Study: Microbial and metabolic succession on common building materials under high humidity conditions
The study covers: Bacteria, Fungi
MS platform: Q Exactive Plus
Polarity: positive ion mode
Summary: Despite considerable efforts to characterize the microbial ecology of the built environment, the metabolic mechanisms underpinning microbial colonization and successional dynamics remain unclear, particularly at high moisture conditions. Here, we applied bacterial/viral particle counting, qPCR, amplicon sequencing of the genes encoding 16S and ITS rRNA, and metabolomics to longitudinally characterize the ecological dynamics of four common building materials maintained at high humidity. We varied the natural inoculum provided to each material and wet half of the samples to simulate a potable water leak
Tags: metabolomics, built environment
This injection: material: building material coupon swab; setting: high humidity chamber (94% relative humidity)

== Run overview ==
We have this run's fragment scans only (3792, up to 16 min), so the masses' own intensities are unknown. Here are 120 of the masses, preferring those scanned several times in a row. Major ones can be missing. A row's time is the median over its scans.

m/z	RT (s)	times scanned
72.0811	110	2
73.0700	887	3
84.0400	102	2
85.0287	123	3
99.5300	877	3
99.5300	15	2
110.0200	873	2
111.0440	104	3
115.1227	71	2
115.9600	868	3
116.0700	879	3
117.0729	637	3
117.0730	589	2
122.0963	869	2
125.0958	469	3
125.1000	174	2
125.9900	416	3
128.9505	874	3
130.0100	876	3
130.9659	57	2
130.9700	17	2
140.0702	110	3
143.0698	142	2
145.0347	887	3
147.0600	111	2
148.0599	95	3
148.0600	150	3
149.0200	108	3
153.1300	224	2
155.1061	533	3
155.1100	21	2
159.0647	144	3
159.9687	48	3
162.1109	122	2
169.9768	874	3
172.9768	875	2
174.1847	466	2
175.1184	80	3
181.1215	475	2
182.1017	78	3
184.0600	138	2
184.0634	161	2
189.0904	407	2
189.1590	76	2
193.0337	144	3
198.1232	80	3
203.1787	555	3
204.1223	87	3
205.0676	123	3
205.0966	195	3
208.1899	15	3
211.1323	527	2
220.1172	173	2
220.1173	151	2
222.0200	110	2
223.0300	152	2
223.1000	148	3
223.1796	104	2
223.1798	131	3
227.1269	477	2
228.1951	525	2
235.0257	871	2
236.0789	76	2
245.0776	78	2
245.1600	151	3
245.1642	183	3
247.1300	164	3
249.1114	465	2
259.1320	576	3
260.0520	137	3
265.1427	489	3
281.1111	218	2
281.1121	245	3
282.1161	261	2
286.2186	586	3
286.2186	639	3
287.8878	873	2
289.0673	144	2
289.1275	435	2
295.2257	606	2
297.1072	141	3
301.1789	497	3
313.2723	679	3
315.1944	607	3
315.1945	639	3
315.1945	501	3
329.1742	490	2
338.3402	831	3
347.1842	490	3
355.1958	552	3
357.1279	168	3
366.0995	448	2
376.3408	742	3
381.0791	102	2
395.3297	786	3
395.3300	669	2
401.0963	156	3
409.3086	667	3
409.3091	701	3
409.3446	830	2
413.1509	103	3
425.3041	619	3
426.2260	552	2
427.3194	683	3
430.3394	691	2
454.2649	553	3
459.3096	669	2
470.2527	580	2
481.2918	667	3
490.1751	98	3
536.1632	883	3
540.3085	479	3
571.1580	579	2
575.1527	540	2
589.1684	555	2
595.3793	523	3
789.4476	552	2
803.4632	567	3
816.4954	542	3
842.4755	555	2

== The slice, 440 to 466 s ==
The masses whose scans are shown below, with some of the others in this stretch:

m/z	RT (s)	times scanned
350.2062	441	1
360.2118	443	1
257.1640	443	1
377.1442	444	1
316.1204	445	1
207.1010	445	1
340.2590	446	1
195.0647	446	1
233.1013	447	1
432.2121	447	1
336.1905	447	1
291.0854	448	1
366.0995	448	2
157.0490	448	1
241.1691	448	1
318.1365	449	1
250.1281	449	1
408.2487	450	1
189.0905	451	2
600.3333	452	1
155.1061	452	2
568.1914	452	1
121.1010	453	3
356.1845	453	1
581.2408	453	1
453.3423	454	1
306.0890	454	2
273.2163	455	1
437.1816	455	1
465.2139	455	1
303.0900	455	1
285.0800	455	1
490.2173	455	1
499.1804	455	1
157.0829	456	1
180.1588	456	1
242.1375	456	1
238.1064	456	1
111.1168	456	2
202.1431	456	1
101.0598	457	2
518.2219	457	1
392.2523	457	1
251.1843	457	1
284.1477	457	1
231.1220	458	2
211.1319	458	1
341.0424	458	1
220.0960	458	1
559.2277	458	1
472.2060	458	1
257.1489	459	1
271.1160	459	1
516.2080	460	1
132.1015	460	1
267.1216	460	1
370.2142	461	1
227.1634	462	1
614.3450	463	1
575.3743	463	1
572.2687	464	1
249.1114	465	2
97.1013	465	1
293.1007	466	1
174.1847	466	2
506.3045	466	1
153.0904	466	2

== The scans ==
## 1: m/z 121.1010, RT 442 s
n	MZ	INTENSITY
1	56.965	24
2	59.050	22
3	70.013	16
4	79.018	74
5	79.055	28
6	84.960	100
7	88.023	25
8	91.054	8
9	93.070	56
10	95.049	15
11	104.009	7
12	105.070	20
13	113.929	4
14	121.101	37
Composition C9H13+; not identified further. A better scan would help confirm this. Much of the strong signal is not assigned to this ion.

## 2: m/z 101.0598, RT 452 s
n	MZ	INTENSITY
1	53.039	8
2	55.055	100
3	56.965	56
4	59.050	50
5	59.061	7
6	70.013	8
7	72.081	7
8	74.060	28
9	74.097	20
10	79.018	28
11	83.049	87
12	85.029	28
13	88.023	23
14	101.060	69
C5H9O2+; most likely C5H8O2 as [M+H]+. No structure assigned. Estimated probability 0.98.
Candidates for C5H8O2 [M+H]+, with the chance of each: 35% Acetylacetone, CC(=O)CC(C)=O; 10% 4-Oxopentanal, CC(=O)CCC=O; 9% Glutaraldehyde, O=CCCCC=O; 46% none of these
Fragment ions: 101.060 = C5H9O2+ precursor; 85.029 = C4H5O2+ (CH4 lost); 83.049 = C5H7O+ (H2O lost); 59.050 = C3H7O+ (C2H2O lost); 55.055 = C4H7+ (CH2O2 lost); 53.039 = C4H5+ (CH4O2 lost)

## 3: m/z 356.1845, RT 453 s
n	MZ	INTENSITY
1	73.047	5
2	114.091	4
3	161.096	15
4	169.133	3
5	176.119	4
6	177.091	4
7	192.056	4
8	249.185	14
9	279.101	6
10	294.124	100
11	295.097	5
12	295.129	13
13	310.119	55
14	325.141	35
Composition C21H26NO4+; not identified further. Estimated probability 1.00. Likely class: Aporphines.
Fragment ions: 310.119 = C19H18O4+•; 294.124 = C19H18O3+•; 279.101 = C18H15O3+; 161.096 = C11H13O+; 114.091 = C6H12NO+

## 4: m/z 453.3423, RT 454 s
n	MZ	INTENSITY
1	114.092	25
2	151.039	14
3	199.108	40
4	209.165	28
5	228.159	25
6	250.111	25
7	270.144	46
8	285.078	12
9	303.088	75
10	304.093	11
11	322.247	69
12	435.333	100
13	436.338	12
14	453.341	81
Tentative composition C24H45N4O4+. Estimated probability 0.59.
Candidates for C24H44N4O4 [M+H]+, with the chance of each: 21% O=C1CCCCCNC(=O)CCCCCNC(=O)CCCCCNC(=O)CCCCCN1; 4% O=C1CCCCC(=O)NCCCCCCNC(=O)CCCCC(=O)NCCCCCCN1; 75% none of these
Fragment ions: 453.341 = C24H45N4O4+ precursor; 435.333 = C24H43N4O3+ (H2O lost); 322.247 = C18H32N3O2+; 270.144 = C12H20N3O4+; 228.159 = C12H22NO3+; 209.165 = C12H21N2O+; 199.108 = C9H15N2O3+; 151.039 = C8H7O3+; 114.092 = C6H12NO+

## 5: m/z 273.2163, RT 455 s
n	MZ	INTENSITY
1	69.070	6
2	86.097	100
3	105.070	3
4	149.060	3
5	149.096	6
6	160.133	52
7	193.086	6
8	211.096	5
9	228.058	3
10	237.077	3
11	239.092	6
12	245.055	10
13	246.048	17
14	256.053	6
C14H29N2O3+; most likely C14H28N2O3 as [M+H]+. No structure assigned. Estimated probability 0.94. Likely class: Carboxylic acids and derivatives.
Fragment ions: 160.133 = C8H18NO2+; 149.096 = C10H13O+; 86.097 = C5H12N+; 69.070 = C5H9+

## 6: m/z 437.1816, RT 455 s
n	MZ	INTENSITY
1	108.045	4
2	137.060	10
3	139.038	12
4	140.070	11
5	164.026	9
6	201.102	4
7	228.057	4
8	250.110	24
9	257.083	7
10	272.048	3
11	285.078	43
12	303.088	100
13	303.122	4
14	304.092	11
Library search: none. Formula: undetermined. By mass alone: 140.070 C7H10NO2+, 137.060 C8H9O2+.

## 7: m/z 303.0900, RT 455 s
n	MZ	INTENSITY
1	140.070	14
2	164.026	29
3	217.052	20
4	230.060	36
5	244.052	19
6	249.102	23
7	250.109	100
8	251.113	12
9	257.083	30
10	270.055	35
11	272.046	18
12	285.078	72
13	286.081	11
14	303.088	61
Tentative composition C16H16ClN2O2+. A better scan would help confirm this. Estimated probability 0.74.
Candidates for C16H15ClN2O2 [M+H]+, with the chance of each: 31% 8-Chlororugulovasine A, CNC1Cc2c[nH]c3c(Cl)ccc(c23)C12C=C(C)C(=O)O2; 69% none of these
Fragment ions: 303.088 = C16H16ClN2O2+ precursor; 285.078 = C16H14ClN2O+ (H2O lost); 272.046 = C15H11ClNO2+ (CH5N lost); 270.055 = C15H11ClN2O+•; 257.083 = C15H14ClN2+ (CH2O2 lost); 250.109 = C16H14N2O+•; 249.102 = C16H13N2O+; 244.052 = C14H11ClNO+ (C2H5NO lost); 230.060 = C13H11ClN2+•; 217.052 = C12H10ClN2+ (C4H6O2 lost); 164.026 = C9H7ClN+; 140.070 = C7H10NO2+

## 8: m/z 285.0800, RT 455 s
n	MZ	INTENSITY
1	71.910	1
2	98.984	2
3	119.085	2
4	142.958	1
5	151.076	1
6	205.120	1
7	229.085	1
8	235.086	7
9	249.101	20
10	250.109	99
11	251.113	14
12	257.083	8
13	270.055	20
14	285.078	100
C16H14ClN2O+; most likely C16H13ClN2O as [M+H]+. No structure assigned. Estimated probability 0.76.
Candidates for C16H13ClN2O [M+H]+, with the chance of each: 29% 3-amino-6-chloro-1-methyl-4-phenylquinolin-2-one, Cn1c(=O)c(N)c(-c2ccccc2)c2cc(Cl)ccc21; 71% none of these
Fragment ions: 285.078 = C16H14ClN2O+ precursor; 270.055 = C15H11ClN2O+•; 257.083 = C15H14ClN2+ (CO lost); 250.109 = C16H14N2O+•; 235.086 = C15H11N2O+ (CH3Cl lost)

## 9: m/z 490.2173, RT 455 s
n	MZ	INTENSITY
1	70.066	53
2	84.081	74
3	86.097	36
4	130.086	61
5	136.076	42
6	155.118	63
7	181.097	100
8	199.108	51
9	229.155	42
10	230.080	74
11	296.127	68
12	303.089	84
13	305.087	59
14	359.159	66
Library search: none. Formula: undetermined. By mass alone: 155.118 C8H15N2O+, 136.076 C8H10NO+, 130.086 C6H12NO2+, 86.097 C5H12N+, 84.081 C5H10N+, 70.066 C4H8N+. Often a marker: 136.076 (tyrosine immonium), 86.097 (leucine or isoleucine immonium), 84.081 (lysine or pipecolate immonium); isomers are possible.

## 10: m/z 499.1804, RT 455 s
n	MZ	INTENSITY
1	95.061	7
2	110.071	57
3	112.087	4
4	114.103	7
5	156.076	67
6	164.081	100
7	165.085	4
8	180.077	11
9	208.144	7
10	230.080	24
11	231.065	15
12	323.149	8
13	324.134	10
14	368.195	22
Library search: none. Candidate ion formulas, none certain: C24H27N4O8+, score 0.10. By mass alone: 156.076 C6H10N3O2+, 110.071 C5H8N3+, 95.061 C5H7N2+. Often a marker: 110.071 (histidine immonium); isomers are possible.

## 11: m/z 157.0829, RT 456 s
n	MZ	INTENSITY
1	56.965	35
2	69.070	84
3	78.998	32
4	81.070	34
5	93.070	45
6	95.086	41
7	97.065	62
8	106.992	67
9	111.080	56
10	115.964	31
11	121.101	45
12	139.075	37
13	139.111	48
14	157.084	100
Tentative composition C6H14NaO3+. This ion alone may not settle the call.

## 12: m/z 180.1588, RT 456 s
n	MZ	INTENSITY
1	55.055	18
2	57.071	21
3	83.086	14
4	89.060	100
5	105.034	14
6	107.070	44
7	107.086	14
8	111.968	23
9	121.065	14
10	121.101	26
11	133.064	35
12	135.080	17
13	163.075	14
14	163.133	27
Tentative composition C8H22NO3+. Estimated probability 0.86.
Fragment ions: 163.133 = C8H19O3+ (NH3 lost); 107.070 = C4H11O3+ (C4H11N lost); 89.060 = C4H9O2+; 83.086 = C6H11+; 57.071 = C4H9+; 55.055 = C4H7+

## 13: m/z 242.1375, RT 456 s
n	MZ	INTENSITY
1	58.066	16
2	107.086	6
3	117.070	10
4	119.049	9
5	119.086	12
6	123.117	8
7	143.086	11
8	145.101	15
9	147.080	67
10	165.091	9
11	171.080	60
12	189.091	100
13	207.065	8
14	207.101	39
C12H20NO4+; most likely C12H16O4 as [M+NH4]+. No structure assigned. Estimated probability 0.99.
Candidates for C12H16O4 [M+NH4]+, with the chance of each: 11% 3-hydroxy-5-[2-(hydroxymethyl)phenyl]pentanoic acid, O=C(O)CC(O)CCc1ccccc1CO; 89% none of these
Fragment ions: 207.101 = C12H15O3+ (H2O + NH3 lost); 189.091 = C12H13O2+ (2 H2O + NH3 lost); 171.080 = C12H11O+; 165.091 = C10H13O2+ (C2H7NO2 lost); 147.080 = C10H11O+; 145.101 = C11H13+; 143.086 = C11H11+; 123.117 = C9H15+; 119.086 = C9H11+; 119.049 = C8H7O+; 117.070 = C9H9+; 107.086 = C8H11+

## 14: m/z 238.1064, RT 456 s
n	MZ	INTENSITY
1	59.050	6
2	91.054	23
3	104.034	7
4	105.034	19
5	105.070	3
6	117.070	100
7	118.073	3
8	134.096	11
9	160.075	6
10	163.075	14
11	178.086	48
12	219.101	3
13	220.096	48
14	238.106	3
C12H16NO4+; most likely C12H15NO4 as [M+H]+. No structure assigned. Estimated probability 0.97.
Fragment ions: 238.106 = C12H16NO4+ precursor; 220.096 = C12H14NO3+ (H2O lost); 178.086 = C10H12NO2+ (C2H4O2 lost); 163.075 = C10H11O2+ (C2H5NO2 lost); 160.075 = C10H10NO+ (C2H6O3 lost); 134.096 = C9H12N+; 117.070 = C9H9+; 105.034 = C7H5O+; 104.034 = C3H6NO3+; 91.054 = C7H7+; 59.050 = C3H7O+

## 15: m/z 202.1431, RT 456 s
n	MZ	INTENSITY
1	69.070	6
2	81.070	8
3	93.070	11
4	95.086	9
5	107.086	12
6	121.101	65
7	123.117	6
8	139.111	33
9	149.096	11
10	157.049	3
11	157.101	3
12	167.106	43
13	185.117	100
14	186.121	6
C10H20NO3+; most likely C10H16O3 as [M+NH4]+. No structure assigned. Estimated probability 0.98.
Fragment ions: 185.117 = C10H17O3+ (NH3 lost); 167.106 = C10H15O2+ (H2O + NH3 lost); 149.096 = C10H13O+ (2 H2O + NH3 lost); 139.111 = C9H15O+ (CH5NO2 lost); 123.117 = C9H15+ (CH5NO3 lost); 121.101 = C9H13+; 107.086 = C8H11+; 95.086 = C7H11+; 93.070 = C7H9+; 81.070 = C6H9+; 69.070 = C5H9+

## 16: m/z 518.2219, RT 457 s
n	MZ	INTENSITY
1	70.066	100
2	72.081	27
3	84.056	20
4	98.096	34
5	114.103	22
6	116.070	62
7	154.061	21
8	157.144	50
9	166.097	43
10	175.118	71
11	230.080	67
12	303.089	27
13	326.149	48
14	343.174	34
Tentative composition C23H36NO12+. This ion alone may not settle the call. Estimated probability 0.51.
Fragment ions: 343.174 = C17H27O7+; 230.080 = C13H12NO3+; 116.070 = C5H10NO2+; 98.096 = C6H12N+; 72.081 = C4H10N+; 70.066 = C4H8N+

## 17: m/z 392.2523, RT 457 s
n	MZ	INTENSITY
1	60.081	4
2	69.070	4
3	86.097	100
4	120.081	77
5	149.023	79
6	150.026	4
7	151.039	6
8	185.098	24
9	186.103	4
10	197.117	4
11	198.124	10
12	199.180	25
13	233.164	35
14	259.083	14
C21H34N3O4+; most likely C21H33N3O4 as [M+H]+. No structure assigned. Estimated probability 0.95.
Candidates for C21H33N3O4 [M+H]+, with the chance of each: 9% Ile-Phe-Ile, CCC(C)C(N)C(=O)NC(Cc1ccccc1)C(=O)NC(C(=O)O)C(C)CC; 7% Leu-Phe-Ile, CCC(C)C(NC(=O)C(Cc1ccccc1)NC(=O)C(N)CC(C)C)C(=O)O; 5% Leu-Phe-Leu, CC(C)CC(N)C(=O)NC(Cc1ccccc1)C(=O)NC(CC(C)C)C(=O)O; 3% Ile-Phe-Leu, CCC(C)C(N)C(=O)NC(Cc1ccccc1)C(=O)NC(CC(C)C)C(=O)O; 76% none of these
Fragment ions: 233.164 = C14H21N2O+; 199.180 = C11H23N2O+; 198.124 = C9H16N3O2+; 151.039 = C8H7O3+; 149.023 = C8H5O3+; 120.081 = C8H10N+; 86.097 = C5H12N+; 60.081 = C3H10N+

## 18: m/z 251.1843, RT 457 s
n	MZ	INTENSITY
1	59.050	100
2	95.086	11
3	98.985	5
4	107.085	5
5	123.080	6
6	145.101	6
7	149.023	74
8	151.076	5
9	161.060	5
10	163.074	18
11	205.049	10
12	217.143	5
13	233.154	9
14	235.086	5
Tentative composition C12H27O5+. Estimated probability 0.59.
Candidates for C12H26O5 [M+H]+, with the chance of each: 31% Tetrapropylene glycol, CC(O)COC(C)COC(C)COC(C)CO; 5% CC(O)COC(C)COCC(C)OCC(C)O; 64% none of these
Fragment ions: 217.143 = C11H21O4+; 123.080 = C8H11O+; 107.085 = C8H11+; 95.086 = C7H11+; 59.050 = C3H7O+

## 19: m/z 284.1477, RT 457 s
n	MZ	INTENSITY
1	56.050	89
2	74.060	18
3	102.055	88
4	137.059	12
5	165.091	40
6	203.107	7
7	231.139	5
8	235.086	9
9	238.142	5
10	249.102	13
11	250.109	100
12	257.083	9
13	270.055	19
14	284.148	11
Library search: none. Formula: undetermined. By mass alone: 102.055 C4H8NO2+, 74.060 C3H8NO+.

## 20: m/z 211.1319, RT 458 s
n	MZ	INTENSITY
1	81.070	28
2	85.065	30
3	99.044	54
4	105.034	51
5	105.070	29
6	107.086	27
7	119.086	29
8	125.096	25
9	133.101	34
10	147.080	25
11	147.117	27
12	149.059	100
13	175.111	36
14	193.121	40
Composition C12H19O3+; not identified further. Estimated probability 1.00.
Fragment ions: 175.111 = C12H15O+ (2 H2O lost); 149.059 = C9H9O2+; 147.117 = C11H15+ (CH2O2 + H2O lost); 147.080 = C10H11O+; 133.101 = C10H13+ (C2H6O3 lost); 125.096 = C8H13O+ (C4H6O2 lost); 119.086 = C9H11+ (C3H8O3 lost); 107.086 = C8H11+; 105.070 = C8H9+; 105.034 = C7H5O+; 99.044 = C5H7O2+; 85.065 = C5H9O+; 81.070 = C6H9+

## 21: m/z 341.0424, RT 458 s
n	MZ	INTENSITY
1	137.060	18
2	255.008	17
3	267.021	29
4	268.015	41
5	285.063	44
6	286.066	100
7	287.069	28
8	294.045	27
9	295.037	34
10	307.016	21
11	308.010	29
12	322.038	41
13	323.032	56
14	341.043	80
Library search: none. Formula: undetermined. Losses from the precursor: H2O to 323.032, CH2O2 to 295.037.

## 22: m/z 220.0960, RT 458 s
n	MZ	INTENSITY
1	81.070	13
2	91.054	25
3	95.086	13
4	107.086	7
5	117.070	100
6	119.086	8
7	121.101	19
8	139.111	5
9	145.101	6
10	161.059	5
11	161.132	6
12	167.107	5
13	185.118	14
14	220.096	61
Elutes with scan 14, and the two masses fit one molecule, C12H15NO4, as [M+H]+ there and [M+H-H2O]+ here. That would make the ion C12H14NO3+.
Fragment ions: 220.096 = C12H14NO3+ precursor; 161.059 = C10H9O2+ (C2H5NO lost); 145.101 = C11H13+ (CHNO3 lost); 121.101 = C9H13+ (C3HNO3 lost); 119.086 = C9H11+; 117.070 = C9H9+; 107.086 = C8H11+; 95.086 = C7H11+; 91.054 = C7H7+; 81.070 = C6H9+

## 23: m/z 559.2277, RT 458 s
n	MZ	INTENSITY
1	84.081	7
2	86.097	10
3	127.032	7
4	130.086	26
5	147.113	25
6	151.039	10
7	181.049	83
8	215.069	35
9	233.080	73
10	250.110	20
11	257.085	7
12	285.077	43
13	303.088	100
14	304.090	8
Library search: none. Candidate ion formulas, none certain: C28H35N2O10+, score 0.13. By mass alone: 147.113 C6H15N2O2+, 130.086 C6H12NO2+, 86.097 C5H12N+, 84.081 C5H10N+.

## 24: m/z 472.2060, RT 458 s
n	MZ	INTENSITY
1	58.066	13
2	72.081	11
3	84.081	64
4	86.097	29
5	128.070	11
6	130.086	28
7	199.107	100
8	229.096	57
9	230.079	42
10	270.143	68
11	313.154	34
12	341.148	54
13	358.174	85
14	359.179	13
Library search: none. Formula: undetermined. By mass alone: 130.086 C6H12NO2+, 128.070 C6H10NO2+, 86.097 C5H12N+, 84.081 C5H10N+, 72.081 C4H10N+, 58.066 C3H8N+. Often a marker: 86.097 (leucine or isoleucine immonium), 84.081 (lysine or pipecolate immonium); isomers are possible.

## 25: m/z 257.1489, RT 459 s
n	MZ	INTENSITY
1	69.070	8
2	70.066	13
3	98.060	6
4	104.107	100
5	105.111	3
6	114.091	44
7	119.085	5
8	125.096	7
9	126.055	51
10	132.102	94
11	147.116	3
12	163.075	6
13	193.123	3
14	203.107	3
[M+NH4]+ of C12H17NO4; best candidate, uncertain: N-[1-(4-methoxy-6-oxopyran-2-yl)-2-methylpropyl]acetamide, COc1cc(C(NC(C)=O)C(C)C)oc(=O)c1. A better scan would help confirm this. Estimated probability 0.66.
Candidates for C12H17NO4 [M+NH4]+, with the chance of each: 66% N-[1-(4-methoxy-6-oxopyran-2-yl)-2-methylpropyl]acetamide, COc1cc(C(NC(C)=O)C(C)C)oc(=O)c1; 34% none of these
Fragment ions: 163.075 = C10H11O2+; 132.102 = C6H14NO2+; 126.055 = C6H8NO2+; 125.096 = C8H13O+; 119.085 = C9H11+; 114.091 = C6H12NO+; 104.107 = C5H14NO+; 98.060 = C5H8NO+; 70.066 = C4H8N+; 69.070 = C5H9+

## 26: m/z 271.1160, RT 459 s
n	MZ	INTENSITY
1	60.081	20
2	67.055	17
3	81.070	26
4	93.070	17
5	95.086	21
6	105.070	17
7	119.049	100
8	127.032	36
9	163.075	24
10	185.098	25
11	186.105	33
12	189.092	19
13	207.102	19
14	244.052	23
Composition C13H19O6+; not identified further. This ion alone may not settle the call. Estimated probability 0.93.
Fragment ions: 207.102 = C12H15O3+ (CH2O2 + H2O lost); 189.092 = C12H13O2+; 163.075 = C10H11O2+; 119.049 = C8H7O+; 105.070 = C8H9+; 95.086 = C7H11+; 93.070 = C7H9+; 81.070 = C6H9+; 67.055 = C5H7+

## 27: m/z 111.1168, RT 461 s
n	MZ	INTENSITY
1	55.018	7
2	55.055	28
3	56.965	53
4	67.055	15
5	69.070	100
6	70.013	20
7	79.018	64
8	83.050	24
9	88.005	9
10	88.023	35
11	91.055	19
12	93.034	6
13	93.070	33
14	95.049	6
Composition C8H15+; not identified further. A better scan would help confirm this.

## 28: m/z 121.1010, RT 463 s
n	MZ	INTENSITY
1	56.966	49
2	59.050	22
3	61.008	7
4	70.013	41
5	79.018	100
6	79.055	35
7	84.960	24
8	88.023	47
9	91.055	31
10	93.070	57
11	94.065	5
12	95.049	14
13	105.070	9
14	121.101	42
Composition C9H13+; not identified further. A better scan would help confirm this. Much of the strong signal is not assigned to this ion.

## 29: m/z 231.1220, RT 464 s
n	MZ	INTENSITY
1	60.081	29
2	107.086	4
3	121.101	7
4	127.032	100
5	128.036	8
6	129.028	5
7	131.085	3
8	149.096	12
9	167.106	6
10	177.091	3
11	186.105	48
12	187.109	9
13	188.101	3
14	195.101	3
Composition C11H19O5+; not identified further. A better scan would help confirm this. Much of the strong signal is not assigned to this ion.

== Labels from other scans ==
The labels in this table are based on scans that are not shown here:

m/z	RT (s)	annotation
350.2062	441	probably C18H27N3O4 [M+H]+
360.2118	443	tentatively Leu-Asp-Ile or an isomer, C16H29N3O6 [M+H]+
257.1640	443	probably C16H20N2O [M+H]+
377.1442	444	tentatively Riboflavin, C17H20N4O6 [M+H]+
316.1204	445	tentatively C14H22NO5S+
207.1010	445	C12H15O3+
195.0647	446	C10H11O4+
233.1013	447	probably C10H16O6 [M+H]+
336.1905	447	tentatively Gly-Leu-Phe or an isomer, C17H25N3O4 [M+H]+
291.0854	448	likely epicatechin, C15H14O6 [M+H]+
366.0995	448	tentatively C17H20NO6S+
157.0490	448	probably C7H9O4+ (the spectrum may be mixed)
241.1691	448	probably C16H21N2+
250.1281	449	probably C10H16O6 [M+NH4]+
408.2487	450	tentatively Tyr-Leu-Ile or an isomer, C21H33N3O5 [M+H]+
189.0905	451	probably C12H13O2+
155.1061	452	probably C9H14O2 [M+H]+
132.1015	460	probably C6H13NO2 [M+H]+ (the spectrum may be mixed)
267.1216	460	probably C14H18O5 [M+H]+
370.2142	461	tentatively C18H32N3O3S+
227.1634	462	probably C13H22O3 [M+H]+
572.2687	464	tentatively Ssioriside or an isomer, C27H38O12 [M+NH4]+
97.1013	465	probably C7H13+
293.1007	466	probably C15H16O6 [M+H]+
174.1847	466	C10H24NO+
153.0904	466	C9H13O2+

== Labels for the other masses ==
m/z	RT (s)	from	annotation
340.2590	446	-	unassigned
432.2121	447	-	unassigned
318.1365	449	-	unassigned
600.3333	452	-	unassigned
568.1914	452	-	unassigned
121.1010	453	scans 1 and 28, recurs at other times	probably C9H13+ (the spectrum may be mixed) (perhaps background, or a peak's tail)
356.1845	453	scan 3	C21H26NO4+
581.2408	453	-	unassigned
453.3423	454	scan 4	tentatively C24H45N4O4+
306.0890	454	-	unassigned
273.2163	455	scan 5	probably C14H28N2O3 [M+H]+
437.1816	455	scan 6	unassigned
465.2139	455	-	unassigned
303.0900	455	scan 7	tentatively C16H16ClN2O2+
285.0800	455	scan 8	probably C16H13ClN2O [M+H]+
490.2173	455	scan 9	unassigned
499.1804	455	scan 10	unassigned
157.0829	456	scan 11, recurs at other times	tentatively C6H14NaO3+ (perhaps background, or a peak's tail)
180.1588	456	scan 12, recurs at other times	tentatively C8H22NO3+ (perhaps background, or a peak's tail)
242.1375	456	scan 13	probably C12H16O4 [M+NH4]+
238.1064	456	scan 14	probably C12H15NO4 [M+H]+
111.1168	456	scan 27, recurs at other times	probably C8H15+ (perhaps background, or a peak's tail)
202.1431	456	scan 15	probably C10H16O3 [M+NH4]+
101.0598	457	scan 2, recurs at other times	probably C5H8O2 [M+H]+ (perhaps background, or a peak's tail)
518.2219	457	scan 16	tentatively C23H36NO12+
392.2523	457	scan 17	probably C21H33N3O4 [M+H]+
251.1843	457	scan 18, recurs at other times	tentatively C12H27O5+ (perhaps background, or a peak's tail)
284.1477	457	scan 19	unassigned
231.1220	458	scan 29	probably C11H19O5+ (the spectrum may be mixed)
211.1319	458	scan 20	C12H19O3+
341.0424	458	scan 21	unassigned
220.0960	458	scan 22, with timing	probably [M+H-H2O]+ of the molecule that gives 238.1064 (C12H15NO4)
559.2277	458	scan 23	unassigned
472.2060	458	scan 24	unassigned
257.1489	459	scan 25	tentatively N-[1-(4-methoxy-6-oxopyran-2-yl)-2-methylpropyl]acetamide, C12H17NO4 [M+NH4]+
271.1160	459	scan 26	probably C13H19O6+
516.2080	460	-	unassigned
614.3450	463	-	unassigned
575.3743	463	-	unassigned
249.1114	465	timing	probably [M+H-H2O]+ of the molecule that gives 267.1216 (C14H18O5)
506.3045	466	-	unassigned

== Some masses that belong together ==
- At 456 s, 2 masses probably come from one molecule, C12H15NO4: 238.1064 [M+H]+ and 220.0960 [M+H-H2O]+.
- At 460 s, 2 masses probably come from one molecule, C14H18O5: 267.1216 [M+H]+ and 249.1114 [M+H-H2O]+.